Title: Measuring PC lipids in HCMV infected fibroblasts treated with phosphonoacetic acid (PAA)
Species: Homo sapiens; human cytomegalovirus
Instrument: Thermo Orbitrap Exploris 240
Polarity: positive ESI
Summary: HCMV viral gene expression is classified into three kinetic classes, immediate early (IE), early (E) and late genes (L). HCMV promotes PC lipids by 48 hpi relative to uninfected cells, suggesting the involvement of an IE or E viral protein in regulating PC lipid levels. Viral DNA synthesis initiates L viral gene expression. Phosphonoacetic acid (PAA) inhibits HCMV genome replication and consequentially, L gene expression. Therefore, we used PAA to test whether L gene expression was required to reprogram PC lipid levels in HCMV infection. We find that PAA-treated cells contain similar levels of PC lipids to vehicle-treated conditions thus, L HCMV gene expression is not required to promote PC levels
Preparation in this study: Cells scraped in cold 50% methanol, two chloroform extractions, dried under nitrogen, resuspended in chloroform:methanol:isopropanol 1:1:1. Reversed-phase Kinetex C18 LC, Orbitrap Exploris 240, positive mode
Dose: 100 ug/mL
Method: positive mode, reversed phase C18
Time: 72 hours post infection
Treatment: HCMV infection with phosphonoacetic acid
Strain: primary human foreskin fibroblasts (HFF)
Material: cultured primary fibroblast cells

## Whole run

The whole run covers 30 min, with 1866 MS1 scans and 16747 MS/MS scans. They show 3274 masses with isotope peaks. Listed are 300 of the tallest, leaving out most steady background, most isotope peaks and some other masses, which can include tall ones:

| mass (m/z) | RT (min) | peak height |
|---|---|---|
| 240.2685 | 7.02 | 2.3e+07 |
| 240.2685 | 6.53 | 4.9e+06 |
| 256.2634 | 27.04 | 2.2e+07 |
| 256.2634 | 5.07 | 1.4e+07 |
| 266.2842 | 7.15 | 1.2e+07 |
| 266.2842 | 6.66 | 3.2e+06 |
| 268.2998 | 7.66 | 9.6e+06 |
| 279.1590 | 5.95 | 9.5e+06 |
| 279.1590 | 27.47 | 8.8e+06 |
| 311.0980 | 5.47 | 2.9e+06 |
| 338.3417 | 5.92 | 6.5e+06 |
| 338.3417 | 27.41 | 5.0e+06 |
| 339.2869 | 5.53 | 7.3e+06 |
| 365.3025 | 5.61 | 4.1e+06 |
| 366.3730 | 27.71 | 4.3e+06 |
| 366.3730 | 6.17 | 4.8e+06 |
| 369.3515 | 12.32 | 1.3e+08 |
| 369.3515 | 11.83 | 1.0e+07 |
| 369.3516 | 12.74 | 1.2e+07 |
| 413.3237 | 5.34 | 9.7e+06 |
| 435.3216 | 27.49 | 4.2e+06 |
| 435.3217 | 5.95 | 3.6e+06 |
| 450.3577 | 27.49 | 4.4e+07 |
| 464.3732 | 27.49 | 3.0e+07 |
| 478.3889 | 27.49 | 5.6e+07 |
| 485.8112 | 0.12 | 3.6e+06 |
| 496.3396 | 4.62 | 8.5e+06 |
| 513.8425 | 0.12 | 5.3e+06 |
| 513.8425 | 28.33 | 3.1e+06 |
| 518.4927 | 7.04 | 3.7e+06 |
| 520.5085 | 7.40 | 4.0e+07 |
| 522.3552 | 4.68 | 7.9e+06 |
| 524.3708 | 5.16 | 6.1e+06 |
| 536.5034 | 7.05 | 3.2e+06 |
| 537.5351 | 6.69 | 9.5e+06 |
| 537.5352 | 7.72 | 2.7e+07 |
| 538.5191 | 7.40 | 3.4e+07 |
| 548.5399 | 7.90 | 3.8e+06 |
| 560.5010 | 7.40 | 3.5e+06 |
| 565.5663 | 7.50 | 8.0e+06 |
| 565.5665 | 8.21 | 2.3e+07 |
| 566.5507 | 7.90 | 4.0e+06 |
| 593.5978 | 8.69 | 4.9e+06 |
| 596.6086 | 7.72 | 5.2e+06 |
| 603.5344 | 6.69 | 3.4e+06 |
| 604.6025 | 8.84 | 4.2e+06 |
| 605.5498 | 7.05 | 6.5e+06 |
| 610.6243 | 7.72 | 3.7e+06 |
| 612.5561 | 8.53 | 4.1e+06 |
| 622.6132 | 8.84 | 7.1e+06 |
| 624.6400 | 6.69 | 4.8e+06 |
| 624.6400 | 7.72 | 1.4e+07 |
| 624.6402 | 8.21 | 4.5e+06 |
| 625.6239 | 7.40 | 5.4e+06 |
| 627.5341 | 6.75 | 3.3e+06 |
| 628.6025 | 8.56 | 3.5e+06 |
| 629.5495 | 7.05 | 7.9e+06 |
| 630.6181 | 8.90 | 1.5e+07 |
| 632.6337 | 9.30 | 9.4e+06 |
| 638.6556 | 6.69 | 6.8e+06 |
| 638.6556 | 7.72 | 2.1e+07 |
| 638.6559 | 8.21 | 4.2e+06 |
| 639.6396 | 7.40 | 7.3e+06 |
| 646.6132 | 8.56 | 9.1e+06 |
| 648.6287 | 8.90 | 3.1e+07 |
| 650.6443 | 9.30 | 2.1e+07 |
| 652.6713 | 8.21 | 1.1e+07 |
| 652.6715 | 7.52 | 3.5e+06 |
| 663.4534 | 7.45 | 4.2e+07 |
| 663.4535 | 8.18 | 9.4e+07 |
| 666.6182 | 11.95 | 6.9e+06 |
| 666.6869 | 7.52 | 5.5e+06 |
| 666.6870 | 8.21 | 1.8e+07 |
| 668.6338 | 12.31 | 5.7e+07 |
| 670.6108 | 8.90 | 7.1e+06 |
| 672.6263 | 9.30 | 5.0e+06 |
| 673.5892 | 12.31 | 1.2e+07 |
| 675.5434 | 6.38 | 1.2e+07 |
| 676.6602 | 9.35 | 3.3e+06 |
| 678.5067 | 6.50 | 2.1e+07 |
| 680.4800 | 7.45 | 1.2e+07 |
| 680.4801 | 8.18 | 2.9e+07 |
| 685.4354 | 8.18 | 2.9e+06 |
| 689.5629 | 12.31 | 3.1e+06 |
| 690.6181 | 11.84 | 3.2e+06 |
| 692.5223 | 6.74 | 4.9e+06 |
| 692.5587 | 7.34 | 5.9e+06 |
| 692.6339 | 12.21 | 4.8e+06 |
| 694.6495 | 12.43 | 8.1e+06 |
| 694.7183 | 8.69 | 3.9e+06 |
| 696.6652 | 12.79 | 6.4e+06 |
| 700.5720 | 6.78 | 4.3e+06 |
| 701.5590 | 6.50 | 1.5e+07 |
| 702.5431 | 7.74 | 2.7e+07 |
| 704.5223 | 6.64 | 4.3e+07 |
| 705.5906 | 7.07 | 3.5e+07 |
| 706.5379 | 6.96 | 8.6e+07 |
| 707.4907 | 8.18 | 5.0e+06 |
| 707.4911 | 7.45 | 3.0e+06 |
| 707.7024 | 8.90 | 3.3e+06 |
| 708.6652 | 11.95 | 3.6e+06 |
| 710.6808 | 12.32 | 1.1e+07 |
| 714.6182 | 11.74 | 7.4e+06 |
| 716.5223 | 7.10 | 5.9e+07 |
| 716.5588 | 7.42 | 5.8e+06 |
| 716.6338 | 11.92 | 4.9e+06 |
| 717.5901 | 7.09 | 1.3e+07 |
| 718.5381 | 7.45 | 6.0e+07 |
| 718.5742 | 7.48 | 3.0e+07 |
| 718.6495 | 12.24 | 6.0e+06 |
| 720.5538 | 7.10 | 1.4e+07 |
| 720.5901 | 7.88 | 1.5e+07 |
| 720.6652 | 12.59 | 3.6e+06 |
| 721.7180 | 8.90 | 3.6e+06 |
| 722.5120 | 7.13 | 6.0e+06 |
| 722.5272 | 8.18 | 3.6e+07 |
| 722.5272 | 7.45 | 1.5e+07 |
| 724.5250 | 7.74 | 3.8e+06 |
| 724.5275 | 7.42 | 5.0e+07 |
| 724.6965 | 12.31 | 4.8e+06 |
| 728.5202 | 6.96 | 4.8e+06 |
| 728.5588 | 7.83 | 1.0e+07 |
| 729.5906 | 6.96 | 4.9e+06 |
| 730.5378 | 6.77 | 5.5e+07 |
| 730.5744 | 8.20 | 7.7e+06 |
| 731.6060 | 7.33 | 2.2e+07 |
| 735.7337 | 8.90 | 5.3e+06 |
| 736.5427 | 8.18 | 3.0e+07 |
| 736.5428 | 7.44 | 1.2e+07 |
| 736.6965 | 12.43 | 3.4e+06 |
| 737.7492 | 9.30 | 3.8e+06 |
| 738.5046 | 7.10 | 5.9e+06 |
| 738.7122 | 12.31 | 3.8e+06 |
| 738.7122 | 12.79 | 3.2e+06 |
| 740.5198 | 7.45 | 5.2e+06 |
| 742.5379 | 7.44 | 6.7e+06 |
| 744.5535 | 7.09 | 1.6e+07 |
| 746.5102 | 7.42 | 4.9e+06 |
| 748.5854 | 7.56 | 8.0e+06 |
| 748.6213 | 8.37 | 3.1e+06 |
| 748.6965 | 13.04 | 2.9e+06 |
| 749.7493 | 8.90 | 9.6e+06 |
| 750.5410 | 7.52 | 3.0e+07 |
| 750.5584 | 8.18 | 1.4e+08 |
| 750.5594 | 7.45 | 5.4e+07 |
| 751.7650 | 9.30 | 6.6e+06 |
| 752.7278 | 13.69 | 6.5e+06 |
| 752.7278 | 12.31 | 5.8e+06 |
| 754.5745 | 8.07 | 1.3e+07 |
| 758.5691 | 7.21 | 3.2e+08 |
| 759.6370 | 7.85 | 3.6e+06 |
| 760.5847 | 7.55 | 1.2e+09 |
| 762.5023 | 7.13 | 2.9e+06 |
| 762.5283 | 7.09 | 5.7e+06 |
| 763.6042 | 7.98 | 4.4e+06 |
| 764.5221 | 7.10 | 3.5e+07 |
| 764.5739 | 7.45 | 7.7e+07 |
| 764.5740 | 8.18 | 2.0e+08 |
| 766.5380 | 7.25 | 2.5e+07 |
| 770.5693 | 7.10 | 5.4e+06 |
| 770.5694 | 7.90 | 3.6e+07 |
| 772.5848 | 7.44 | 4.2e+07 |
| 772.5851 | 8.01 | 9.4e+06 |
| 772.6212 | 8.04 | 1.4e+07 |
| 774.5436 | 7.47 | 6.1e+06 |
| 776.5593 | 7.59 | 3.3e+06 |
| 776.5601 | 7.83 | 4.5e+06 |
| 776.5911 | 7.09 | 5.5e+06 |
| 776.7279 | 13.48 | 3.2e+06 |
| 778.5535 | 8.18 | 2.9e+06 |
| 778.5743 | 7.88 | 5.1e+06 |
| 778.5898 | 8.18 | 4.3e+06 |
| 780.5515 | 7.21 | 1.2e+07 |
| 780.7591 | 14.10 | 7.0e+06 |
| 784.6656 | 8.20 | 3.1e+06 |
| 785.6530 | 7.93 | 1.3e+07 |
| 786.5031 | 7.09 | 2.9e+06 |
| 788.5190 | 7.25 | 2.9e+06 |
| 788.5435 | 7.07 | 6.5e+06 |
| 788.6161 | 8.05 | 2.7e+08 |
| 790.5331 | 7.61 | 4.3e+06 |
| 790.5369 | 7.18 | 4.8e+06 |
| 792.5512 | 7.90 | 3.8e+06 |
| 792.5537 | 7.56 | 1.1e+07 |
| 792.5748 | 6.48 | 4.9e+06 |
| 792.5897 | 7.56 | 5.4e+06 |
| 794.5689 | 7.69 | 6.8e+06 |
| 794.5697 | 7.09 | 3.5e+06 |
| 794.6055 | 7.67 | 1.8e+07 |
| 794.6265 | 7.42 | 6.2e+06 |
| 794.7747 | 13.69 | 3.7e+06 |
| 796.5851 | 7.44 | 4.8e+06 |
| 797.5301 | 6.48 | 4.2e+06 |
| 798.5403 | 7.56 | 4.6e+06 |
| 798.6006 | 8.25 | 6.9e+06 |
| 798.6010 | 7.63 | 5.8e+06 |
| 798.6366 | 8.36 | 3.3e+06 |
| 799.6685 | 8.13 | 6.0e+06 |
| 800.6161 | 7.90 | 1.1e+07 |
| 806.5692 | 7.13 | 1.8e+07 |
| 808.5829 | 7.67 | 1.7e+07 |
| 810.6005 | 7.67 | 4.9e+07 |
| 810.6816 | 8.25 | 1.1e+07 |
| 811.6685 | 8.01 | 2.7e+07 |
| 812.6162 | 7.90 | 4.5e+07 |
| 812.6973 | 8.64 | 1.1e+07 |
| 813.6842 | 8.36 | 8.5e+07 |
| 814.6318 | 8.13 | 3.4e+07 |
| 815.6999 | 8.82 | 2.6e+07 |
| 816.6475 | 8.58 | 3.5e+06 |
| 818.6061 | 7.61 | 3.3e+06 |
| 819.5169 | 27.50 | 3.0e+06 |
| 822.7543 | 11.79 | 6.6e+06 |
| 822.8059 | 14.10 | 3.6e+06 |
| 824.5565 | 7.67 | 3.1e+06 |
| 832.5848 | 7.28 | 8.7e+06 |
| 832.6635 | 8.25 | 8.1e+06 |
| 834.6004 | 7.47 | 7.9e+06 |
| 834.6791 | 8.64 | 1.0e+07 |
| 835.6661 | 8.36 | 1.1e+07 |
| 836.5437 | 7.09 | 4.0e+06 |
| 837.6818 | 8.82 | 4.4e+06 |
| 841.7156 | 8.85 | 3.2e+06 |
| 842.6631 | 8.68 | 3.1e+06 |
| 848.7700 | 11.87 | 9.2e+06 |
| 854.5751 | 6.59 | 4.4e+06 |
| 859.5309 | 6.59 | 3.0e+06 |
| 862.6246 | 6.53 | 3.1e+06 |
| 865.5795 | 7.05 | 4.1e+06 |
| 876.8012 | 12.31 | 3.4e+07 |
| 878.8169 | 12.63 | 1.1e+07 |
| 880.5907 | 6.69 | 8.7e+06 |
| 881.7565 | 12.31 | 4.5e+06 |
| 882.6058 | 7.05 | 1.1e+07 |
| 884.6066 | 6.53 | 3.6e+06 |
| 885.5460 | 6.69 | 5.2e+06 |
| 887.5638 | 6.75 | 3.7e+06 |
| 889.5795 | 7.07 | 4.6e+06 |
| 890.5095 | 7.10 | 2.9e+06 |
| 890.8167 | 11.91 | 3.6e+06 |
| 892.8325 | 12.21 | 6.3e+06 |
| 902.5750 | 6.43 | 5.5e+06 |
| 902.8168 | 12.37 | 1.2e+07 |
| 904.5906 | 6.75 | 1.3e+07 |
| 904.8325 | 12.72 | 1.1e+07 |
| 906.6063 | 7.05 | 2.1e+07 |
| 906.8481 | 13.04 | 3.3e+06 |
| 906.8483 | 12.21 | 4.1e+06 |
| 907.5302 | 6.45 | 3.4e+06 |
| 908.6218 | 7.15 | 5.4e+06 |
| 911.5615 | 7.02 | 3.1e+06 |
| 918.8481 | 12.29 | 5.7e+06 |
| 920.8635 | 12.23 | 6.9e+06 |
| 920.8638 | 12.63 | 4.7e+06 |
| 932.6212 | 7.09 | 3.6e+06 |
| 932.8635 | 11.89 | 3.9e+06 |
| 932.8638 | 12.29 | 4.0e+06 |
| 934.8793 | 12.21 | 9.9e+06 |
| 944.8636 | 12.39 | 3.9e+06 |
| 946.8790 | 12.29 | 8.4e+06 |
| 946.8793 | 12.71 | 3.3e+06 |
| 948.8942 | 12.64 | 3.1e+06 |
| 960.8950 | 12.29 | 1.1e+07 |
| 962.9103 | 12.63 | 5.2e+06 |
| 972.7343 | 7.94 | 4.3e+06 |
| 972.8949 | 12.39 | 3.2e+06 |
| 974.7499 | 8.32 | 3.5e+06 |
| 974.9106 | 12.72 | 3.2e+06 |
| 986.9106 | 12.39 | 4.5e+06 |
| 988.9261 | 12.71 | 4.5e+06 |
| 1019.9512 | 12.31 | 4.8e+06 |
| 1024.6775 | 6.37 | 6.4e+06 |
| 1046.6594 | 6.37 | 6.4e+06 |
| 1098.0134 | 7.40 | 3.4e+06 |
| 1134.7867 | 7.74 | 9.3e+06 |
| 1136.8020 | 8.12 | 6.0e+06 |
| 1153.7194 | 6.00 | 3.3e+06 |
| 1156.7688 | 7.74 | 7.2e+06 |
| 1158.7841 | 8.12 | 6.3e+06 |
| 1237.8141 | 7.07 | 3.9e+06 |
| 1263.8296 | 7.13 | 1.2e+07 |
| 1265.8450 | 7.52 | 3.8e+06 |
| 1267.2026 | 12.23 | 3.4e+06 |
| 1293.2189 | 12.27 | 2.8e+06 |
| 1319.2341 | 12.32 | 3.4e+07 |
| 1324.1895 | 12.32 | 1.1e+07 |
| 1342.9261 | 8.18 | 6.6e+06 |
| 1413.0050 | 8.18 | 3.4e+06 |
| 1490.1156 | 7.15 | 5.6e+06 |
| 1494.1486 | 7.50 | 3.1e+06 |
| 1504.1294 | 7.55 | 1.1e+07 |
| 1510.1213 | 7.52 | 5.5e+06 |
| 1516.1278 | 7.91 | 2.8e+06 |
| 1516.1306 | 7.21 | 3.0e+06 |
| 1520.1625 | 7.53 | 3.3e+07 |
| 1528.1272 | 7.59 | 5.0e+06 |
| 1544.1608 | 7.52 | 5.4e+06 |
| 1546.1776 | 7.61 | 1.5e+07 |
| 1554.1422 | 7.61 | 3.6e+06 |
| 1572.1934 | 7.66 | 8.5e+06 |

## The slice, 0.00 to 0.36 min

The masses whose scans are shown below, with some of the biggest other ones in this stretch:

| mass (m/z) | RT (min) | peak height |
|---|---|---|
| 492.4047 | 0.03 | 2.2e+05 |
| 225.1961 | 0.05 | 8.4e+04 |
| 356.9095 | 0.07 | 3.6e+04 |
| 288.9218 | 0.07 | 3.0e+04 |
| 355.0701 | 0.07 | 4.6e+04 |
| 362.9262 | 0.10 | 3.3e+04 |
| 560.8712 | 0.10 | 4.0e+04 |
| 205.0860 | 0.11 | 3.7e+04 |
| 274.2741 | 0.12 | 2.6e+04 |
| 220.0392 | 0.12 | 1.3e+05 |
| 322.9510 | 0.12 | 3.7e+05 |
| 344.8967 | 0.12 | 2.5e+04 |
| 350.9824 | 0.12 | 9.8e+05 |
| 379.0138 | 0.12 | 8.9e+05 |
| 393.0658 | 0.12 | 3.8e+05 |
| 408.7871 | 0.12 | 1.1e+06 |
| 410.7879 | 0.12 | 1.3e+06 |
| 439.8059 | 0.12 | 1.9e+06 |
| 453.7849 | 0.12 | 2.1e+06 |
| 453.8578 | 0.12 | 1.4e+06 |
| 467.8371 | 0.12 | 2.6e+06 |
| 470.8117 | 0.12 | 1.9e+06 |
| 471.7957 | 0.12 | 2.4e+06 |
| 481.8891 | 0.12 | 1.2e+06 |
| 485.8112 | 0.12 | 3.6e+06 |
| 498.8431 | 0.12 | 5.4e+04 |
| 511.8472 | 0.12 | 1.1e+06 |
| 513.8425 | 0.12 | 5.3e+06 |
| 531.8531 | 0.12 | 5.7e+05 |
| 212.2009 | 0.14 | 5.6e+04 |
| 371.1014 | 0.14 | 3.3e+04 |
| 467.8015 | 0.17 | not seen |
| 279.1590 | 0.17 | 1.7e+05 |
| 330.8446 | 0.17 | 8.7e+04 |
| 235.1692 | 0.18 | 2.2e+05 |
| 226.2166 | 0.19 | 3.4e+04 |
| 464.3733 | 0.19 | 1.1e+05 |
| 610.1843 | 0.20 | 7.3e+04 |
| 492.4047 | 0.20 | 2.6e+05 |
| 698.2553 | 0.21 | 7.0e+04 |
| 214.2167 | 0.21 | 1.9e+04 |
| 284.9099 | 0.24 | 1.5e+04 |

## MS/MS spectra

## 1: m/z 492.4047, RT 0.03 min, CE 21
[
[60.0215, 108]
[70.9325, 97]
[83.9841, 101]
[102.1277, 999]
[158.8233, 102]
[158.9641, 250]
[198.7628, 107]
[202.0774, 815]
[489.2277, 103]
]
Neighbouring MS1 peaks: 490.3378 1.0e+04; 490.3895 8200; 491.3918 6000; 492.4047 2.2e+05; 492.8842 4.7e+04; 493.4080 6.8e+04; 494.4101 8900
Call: Ion formula probably C30H54NO4+. A better scan would help confirm this.

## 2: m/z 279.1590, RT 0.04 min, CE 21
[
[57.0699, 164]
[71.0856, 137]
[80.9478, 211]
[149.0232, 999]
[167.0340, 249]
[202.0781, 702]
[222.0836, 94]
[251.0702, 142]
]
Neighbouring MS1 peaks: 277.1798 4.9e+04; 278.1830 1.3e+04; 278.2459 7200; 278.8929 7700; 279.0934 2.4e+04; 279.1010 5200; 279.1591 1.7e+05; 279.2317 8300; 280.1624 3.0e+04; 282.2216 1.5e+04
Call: [M+H]+ of C16H22O4; best candidate, uncertain: MEHP, CCCCC(CC)COC(=O)c1ccccc1C(=O)O. Likely class: Benzene and substituted derivatives.
Possible structures for C16H22O4 [M+H]+ (probability):
- MEHP, CCCCC(CC)COC(=O)c1ccccc1C(=O)O (0.52)
- Octyl hydrogen phthalate, CCCCCCCCOC(=O)c1ccccc1C(=O)O (0.05)
- none of these (0.43)
Peak assignments:
- 57.0699 = C4H9+
- 71.0856 = C5H11+
- 149.0232 = C8H5O3+
- 167.0340 = C8H7O4+

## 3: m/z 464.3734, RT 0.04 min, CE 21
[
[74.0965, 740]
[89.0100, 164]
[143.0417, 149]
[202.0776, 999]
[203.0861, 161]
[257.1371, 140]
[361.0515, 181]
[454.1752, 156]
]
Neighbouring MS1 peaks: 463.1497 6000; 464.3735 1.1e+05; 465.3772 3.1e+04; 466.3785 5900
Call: Ion formula probably C28H50NO4+. A better scan would help confirm this.

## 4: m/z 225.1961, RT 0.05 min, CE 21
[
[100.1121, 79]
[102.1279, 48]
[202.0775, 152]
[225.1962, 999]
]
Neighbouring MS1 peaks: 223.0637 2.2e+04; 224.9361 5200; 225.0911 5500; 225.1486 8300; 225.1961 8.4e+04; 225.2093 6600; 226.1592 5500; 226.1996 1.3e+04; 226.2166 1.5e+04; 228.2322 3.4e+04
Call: Ion formula probably C13H25N2O+.

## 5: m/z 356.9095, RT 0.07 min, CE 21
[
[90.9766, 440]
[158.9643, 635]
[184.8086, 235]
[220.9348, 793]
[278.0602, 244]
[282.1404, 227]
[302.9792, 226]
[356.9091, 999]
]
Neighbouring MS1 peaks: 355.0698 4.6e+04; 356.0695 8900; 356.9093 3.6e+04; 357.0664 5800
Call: Reads as inorganic or metal-containing ion.

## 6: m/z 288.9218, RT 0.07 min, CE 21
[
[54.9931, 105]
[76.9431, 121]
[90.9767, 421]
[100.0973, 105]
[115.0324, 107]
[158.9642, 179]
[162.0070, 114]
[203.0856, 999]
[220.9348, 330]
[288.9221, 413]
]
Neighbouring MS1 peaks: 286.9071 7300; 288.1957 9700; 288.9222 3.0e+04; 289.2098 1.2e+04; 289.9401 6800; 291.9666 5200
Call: Reads as inorganic or metal-containing ion.

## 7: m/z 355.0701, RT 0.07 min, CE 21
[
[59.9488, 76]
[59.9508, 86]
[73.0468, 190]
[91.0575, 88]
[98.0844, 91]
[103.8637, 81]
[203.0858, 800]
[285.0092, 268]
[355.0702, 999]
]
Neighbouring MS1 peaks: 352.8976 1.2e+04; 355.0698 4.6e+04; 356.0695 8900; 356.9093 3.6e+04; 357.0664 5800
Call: Reads as siloxane background ion.

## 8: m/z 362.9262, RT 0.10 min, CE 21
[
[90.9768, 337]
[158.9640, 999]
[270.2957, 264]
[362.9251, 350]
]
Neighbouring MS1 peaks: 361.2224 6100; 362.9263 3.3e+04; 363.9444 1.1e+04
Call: Reads as salt cluster ion. A better scan would help confirm this.

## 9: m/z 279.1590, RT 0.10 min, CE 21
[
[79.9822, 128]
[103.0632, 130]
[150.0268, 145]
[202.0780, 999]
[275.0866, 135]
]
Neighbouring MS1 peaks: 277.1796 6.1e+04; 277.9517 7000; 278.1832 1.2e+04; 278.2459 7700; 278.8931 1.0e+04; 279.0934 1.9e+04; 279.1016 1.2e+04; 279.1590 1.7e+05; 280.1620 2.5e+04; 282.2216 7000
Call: Ion formula probably C16H23O4+. Much of the strong signal is not assigned to this ion.

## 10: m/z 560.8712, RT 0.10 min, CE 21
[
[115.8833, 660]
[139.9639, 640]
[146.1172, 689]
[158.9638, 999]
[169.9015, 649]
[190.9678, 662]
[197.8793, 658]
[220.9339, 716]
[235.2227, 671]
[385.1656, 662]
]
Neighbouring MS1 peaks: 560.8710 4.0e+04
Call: Reads as inorganic or metal-containing ion.

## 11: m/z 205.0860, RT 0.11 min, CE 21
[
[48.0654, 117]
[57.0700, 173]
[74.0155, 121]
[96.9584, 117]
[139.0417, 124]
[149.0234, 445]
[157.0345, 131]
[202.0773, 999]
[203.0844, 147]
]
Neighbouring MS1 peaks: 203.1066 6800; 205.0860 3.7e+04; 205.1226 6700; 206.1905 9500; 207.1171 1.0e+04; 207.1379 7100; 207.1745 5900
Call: Ion formula probably C12H13O3+.

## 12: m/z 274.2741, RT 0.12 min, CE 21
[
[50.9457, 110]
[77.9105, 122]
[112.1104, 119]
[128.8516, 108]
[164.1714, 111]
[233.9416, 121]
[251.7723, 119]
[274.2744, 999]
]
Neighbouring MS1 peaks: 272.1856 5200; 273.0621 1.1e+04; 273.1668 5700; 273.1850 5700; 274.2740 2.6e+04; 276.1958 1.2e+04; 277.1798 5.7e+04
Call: Ion formula probably C16H36NO2+.

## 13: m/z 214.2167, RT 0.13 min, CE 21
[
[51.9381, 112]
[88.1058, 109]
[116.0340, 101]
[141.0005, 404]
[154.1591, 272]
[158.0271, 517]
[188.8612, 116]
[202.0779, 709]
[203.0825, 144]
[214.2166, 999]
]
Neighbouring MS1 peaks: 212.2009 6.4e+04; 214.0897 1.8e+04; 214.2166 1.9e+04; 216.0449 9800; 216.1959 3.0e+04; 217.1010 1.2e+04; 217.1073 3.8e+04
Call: Ion formula probably C13H28NO+. Much of the strong signal is not assigned to this ion.

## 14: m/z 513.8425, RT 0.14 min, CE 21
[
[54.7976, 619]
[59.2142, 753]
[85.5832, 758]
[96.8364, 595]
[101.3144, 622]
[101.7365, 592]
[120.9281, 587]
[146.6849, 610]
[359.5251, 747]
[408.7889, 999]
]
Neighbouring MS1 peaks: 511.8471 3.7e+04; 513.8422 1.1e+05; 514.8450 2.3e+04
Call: Reads as inorganic or metal-containing ion. A better scan would help confirm this.

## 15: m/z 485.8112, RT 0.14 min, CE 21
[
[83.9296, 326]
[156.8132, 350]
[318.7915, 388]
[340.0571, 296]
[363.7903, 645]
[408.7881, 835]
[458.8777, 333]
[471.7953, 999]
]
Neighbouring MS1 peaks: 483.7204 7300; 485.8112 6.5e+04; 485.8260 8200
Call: Reads as inorganic or metal-containing ion.

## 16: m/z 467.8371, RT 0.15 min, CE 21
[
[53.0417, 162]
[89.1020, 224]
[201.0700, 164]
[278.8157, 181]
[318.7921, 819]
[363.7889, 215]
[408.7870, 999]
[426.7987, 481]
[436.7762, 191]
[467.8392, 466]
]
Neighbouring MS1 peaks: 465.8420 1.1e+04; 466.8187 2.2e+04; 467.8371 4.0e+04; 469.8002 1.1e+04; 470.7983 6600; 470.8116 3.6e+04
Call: Reads as inorganic or metal-containing ion.

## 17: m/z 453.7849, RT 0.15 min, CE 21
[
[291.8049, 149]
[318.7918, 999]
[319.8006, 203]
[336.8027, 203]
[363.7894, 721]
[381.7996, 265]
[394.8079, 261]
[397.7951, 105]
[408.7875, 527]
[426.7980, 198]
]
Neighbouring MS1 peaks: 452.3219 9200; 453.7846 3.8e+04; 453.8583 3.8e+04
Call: Reads as inorganic or metal-containing ion.

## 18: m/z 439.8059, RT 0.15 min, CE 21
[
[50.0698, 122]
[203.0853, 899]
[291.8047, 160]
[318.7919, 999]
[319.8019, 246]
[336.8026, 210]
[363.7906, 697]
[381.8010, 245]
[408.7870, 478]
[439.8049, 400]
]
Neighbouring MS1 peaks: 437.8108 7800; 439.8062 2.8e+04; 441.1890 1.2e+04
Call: Reads as inorganic or metal-containing ion.

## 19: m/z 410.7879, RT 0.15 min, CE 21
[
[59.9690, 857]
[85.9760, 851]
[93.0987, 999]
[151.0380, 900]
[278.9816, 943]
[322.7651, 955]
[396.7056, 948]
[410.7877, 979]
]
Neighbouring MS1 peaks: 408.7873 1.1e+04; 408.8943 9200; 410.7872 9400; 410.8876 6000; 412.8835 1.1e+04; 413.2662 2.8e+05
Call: Reads as inorganic or metal-containing ion.

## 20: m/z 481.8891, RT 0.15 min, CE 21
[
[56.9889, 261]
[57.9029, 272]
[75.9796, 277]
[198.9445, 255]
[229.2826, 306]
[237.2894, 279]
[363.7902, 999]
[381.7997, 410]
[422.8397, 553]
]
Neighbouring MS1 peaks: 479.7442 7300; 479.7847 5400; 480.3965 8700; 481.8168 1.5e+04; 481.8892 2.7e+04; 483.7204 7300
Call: Reads as inorganic or metal-containing ion. A better scan would help confirm this.

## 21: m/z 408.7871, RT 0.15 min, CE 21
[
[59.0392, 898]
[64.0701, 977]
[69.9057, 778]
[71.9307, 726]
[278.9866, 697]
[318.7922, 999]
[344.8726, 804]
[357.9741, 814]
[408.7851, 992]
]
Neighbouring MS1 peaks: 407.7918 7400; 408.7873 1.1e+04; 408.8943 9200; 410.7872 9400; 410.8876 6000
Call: Reads as inorganic or metal-containing ion.

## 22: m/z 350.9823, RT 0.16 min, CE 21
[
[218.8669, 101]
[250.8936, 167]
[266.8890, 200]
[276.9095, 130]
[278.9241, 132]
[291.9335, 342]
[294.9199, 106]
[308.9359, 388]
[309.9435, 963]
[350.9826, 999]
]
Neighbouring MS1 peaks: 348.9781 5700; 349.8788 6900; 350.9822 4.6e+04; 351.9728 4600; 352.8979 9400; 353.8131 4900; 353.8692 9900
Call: Reads as inorganic or metal-containing ion.

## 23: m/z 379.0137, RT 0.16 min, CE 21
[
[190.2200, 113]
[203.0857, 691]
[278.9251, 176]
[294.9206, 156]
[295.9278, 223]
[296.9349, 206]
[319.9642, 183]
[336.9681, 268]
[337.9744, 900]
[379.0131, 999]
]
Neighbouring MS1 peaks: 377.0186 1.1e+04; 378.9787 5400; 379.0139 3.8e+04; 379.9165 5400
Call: Reads as inorganic or metal-containing ion.

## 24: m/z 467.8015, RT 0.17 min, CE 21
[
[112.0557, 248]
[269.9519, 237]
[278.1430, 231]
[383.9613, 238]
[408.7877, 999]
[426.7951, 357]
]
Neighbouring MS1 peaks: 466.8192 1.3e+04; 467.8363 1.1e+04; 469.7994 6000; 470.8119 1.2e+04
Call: Reads as inorganic or metal-containing ion.

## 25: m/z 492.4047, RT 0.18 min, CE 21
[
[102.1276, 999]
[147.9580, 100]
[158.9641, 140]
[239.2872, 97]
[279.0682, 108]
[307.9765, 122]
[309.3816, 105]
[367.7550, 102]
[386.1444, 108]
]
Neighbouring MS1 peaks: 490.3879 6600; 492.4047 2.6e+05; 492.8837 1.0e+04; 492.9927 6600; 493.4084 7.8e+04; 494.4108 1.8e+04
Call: Ion formula probably C30H54NO4+.
Peak assignments:
- 102.1276 = C6H16N+

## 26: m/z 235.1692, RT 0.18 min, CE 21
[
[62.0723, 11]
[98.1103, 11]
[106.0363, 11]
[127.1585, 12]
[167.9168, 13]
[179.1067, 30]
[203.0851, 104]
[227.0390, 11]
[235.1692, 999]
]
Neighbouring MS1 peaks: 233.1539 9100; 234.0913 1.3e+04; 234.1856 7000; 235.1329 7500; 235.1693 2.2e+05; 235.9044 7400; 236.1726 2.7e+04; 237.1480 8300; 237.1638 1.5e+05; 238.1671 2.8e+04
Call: Ion formula probably C15H23O2+. A better scan would help confirm this.

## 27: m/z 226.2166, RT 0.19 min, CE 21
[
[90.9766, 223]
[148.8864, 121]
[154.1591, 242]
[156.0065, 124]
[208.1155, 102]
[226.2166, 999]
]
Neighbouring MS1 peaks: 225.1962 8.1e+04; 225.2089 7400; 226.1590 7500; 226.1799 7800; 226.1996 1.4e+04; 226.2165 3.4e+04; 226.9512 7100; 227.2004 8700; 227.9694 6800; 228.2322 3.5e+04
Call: Ion formula probably C14H28NO+. A better scan would help confirm this.

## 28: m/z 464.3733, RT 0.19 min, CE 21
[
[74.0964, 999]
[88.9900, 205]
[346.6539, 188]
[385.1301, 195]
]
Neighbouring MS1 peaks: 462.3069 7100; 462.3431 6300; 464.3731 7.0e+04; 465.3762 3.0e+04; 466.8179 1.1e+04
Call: Ion formula probably C28H50NO4+.
Peak assignments:
- 74.0964 = C4H12N+

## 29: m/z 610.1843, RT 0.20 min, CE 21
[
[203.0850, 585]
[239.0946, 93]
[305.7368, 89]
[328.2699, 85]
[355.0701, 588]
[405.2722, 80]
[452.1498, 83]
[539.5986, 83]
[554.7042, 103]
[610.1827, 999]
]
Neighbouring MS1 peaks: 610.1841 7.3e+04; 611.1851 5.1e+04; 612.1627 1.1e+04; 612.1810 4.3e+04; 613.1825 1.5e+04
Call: Reads as siloxane background ion. A better scan would help confirm this.

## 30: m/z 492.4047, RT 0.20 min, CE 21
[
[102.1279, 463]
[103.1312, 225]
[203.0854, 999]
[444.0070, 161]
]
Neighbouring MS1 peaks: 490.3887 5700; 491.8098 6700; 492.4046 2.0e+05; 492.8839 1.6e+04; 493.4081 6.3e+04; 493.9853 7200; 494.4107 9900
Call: Ion formula probably C30H54NO4+.

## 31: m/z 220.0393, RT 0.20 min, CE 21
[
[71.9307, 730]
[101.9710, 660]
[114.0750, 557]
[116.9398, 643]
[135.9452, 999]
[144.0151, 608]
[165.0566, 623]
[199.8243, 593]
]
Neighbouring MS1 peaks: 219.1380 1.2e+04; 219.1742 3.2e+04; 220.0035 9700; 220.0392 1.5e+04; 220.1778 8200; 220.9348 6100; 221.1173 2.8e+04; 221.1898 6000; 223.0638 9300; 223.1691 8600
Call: Reads as inorganic or metal-containing ion. The spectrum may be mixed.

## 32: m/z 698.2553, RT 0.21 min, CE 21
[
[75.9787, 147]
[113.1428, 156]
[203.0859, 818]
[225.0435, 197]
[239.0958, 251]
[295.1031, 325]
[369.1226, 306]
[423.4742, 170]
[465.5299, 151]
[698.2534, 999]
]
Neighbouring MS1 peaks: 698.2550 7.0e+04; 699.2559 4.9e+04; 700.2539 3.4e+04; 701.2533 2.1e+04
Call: Reads as siloxane background ion. A better scan would help confirm this.

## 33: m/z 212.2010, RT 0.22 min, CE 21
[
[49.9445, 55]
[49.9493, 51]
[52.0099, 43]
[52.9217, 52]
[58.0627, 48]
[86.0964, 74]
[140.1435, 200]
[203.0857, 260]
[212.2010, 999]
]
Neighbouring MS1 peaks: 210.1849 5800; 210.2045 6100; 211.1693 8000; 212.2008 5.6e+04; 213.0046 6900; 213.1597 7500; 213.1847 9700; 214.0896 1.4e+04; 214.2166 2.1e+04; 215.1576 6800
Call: Ion formula probably C13H26NO+. A better scan would help confirm this.

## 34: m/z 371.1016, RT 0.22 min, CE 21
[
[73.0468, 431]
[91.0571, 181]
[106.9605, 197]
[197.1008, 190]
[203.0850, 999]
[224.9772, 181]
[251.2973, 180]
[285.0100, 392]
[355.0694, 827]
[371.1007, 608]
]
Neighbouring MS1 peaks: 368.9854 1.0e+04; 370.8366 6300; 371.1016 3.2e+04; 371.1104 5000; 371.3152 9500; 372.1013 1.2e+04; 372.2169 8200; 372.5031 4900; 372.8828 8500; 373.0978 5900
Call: Reads as siloxane background ion.

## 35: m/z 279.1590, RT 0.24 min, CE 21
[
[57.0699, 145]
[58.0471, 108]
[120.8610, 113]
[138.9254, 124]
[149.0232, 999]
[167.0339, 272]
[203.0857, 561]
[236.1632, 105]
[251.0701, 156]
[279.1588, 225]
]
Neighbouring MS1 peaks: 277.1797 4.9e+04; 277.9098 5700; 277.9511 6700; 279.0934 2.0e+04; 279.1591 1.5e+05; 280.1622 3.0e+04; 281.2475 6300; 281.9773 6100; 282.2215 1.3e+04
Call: [M+H]+ of C16H22O4; a weak lead is MEHP, CCCCC(CC)COC(=O)c1ccccc1C(=O)O or something close to it. Likely class: Benzene and substituted derivatives. A better scan would help confirm this.
Peak assignments:
- 57.0699 = C4H9+
- 149.0232 = C8H5O3+
- 167.0339 = C8H7O4+
- 279.1588 = C16H23O4+ (precursor)

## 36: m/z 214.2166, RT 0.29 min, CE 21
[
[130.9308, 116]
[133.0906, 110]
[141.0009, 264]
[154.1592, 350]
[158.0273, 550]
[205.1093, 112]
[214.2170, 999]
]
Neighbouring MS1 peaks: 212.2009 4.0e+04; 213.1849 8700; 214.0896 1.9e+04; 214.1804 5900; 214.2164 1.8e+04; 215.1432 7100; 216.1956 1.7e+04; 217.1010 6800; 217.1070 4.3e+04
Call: Ion formula probably C13H28NO+. The spectrum may be mixed.

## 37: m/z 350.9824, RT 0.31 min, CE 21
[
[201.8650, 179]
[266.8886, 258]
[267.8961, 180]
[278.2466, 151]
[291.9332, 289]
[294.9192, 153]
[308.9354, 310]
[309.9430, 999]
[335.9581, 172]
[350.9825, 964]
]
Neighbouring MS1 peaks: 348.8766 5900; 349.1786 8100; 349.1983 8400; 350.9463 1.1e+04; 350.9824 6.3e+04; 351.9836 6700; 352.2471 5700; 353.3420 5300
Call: Reads as inorganic or metal-containing ion.

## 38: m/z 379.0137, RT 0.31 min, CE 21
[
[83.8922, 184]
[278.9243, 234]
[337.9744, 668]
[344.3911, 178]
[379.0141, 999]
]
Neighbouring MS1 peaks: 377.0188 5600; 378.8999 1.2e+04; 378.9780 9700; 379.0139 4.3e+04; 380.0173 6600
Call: Reads as inorganic or metal-containing ion.

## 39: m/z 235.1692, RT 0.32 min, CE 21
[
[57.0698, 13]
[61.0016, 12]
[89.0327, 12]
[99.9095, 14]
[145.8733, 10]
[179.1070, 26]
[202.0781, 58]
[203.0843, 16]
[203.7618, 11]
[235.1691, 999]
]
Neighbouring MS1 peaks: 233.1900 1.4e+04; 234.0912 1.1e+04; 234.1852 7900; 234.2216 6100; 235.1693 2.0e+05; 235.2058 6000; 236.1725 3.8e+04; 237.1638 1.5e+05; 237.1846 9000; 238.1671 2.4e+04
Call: Ion formula probably C15H23O2+.

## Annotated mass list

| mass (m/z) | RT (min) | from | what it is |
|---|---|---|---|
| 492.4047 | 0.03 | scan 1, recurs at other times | tentatively C30H54NO4+ (perhaps background, or a peak's tail) |
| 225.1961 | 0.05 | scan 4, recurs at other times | tentatively C13H25N2O+ (perhaps background, or a peak's tail) |
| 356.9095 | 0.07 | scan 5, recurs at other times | probably an inorganic or metal-containing ion (perhaps background, or a peak's tail) |
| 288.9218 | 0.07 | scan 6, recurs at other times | probably an inorganic or metal-containing ion (perhaps background, or a peak's tail) |
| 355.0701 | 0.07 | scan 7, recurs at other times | probably a siloxane background ion (perhaps background, or a peak's tail) |
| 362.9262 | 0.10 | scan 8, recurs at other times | probably a salt cluster ion (perhaps background, or a peak's tail) |
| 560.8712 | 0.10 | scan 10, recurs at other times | probably an inorganic or metal-containing ion (perhaps background, or a peak's tail) |
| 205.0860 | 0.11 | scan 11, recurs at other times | tentatively C12H13O3+ (perhaps background, or a peak's tail) |
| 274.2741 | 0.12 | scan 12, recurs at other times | tentatively C16H36NO2+ (perhaps background, or a peak's tail) |
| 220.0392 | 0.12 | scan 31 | probably an inorganic or metal-containing ion |
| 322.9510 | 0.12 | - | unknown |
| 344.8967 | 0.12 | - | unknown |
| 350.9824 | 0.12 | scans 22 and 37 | probably an inorganic or metal-containing ion |
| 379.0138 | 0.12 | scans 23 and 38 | probably an inorganic or metal-containing ion |
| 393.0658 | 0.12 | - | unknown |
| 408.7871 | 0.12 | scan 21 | probably an inorganic or metal-containing ion |
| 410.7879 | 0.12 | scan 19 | probably an inorganic or metal-containing ion |
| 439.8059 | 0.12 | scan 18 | probably an inorganic or metal-containing ion |
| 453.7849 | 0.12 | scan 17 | probably an inorganic or metal-containing ion |
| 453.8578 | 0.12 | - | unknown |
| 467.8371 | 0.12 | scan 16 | probably an inorganic or metal-containing ion |
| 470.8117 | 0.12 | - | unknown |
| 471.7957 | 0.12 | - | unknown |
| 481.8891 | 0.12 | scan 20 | probably an inorganic or metal-containing ion |
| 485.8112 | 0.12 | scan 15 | probably an inorganic or metal-containing ion |
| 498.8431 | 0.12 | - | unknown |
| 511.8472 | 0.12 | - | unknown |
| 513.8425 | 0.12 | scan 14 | probably an inorganic or metal-containing ion |
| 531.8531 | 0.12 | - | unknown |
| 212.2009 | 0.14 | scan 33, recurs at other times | tentatively C13H26NO+ (perhaps background, or a peak's tail) |
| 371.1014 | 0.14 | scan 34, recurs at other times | probably a siloxane background ion (perhaps background, or a peak's tail) |
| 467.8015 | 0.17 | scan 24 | probably an inorganic or metal-containing ion (not in the survey scan, so doubtful) |
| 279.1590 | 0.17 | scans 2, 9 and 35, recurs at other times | tentatively MEHP, C16H22O4 [M+H]+, usually a lab contaminant (perhaps background, or a peak's tail) |
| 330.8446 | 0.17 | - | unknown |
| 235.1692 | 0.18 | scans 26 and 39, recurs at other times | tentatively C15H23O2+ (perhaps background, or a peak's tail) |
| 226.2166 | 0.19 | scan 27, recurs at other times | tentatively C14H28NO+ (perhaps background, or a peak's tail) |
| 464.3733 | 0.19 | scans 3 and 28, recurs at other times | tentatively C28H50NO4+ (perhaps background, or a peak's tail) |
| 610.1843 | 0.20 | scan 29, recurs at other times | probably a siloxane background ion (perhaps background, or a peak's tail) |
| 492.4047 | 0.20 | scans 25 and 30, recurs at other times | tentatively C30H54NO4+ (perhaps background, or a peak's tail) |
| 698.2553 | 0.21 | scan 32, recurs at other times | probably a siloxane background ion (perhaps background, or a peak's tail) |
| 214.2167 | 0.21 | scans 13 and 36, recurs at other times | tentatively C13H28NO+ (the spectrum may be mixed) (perhaps background, or a peak's tail) |
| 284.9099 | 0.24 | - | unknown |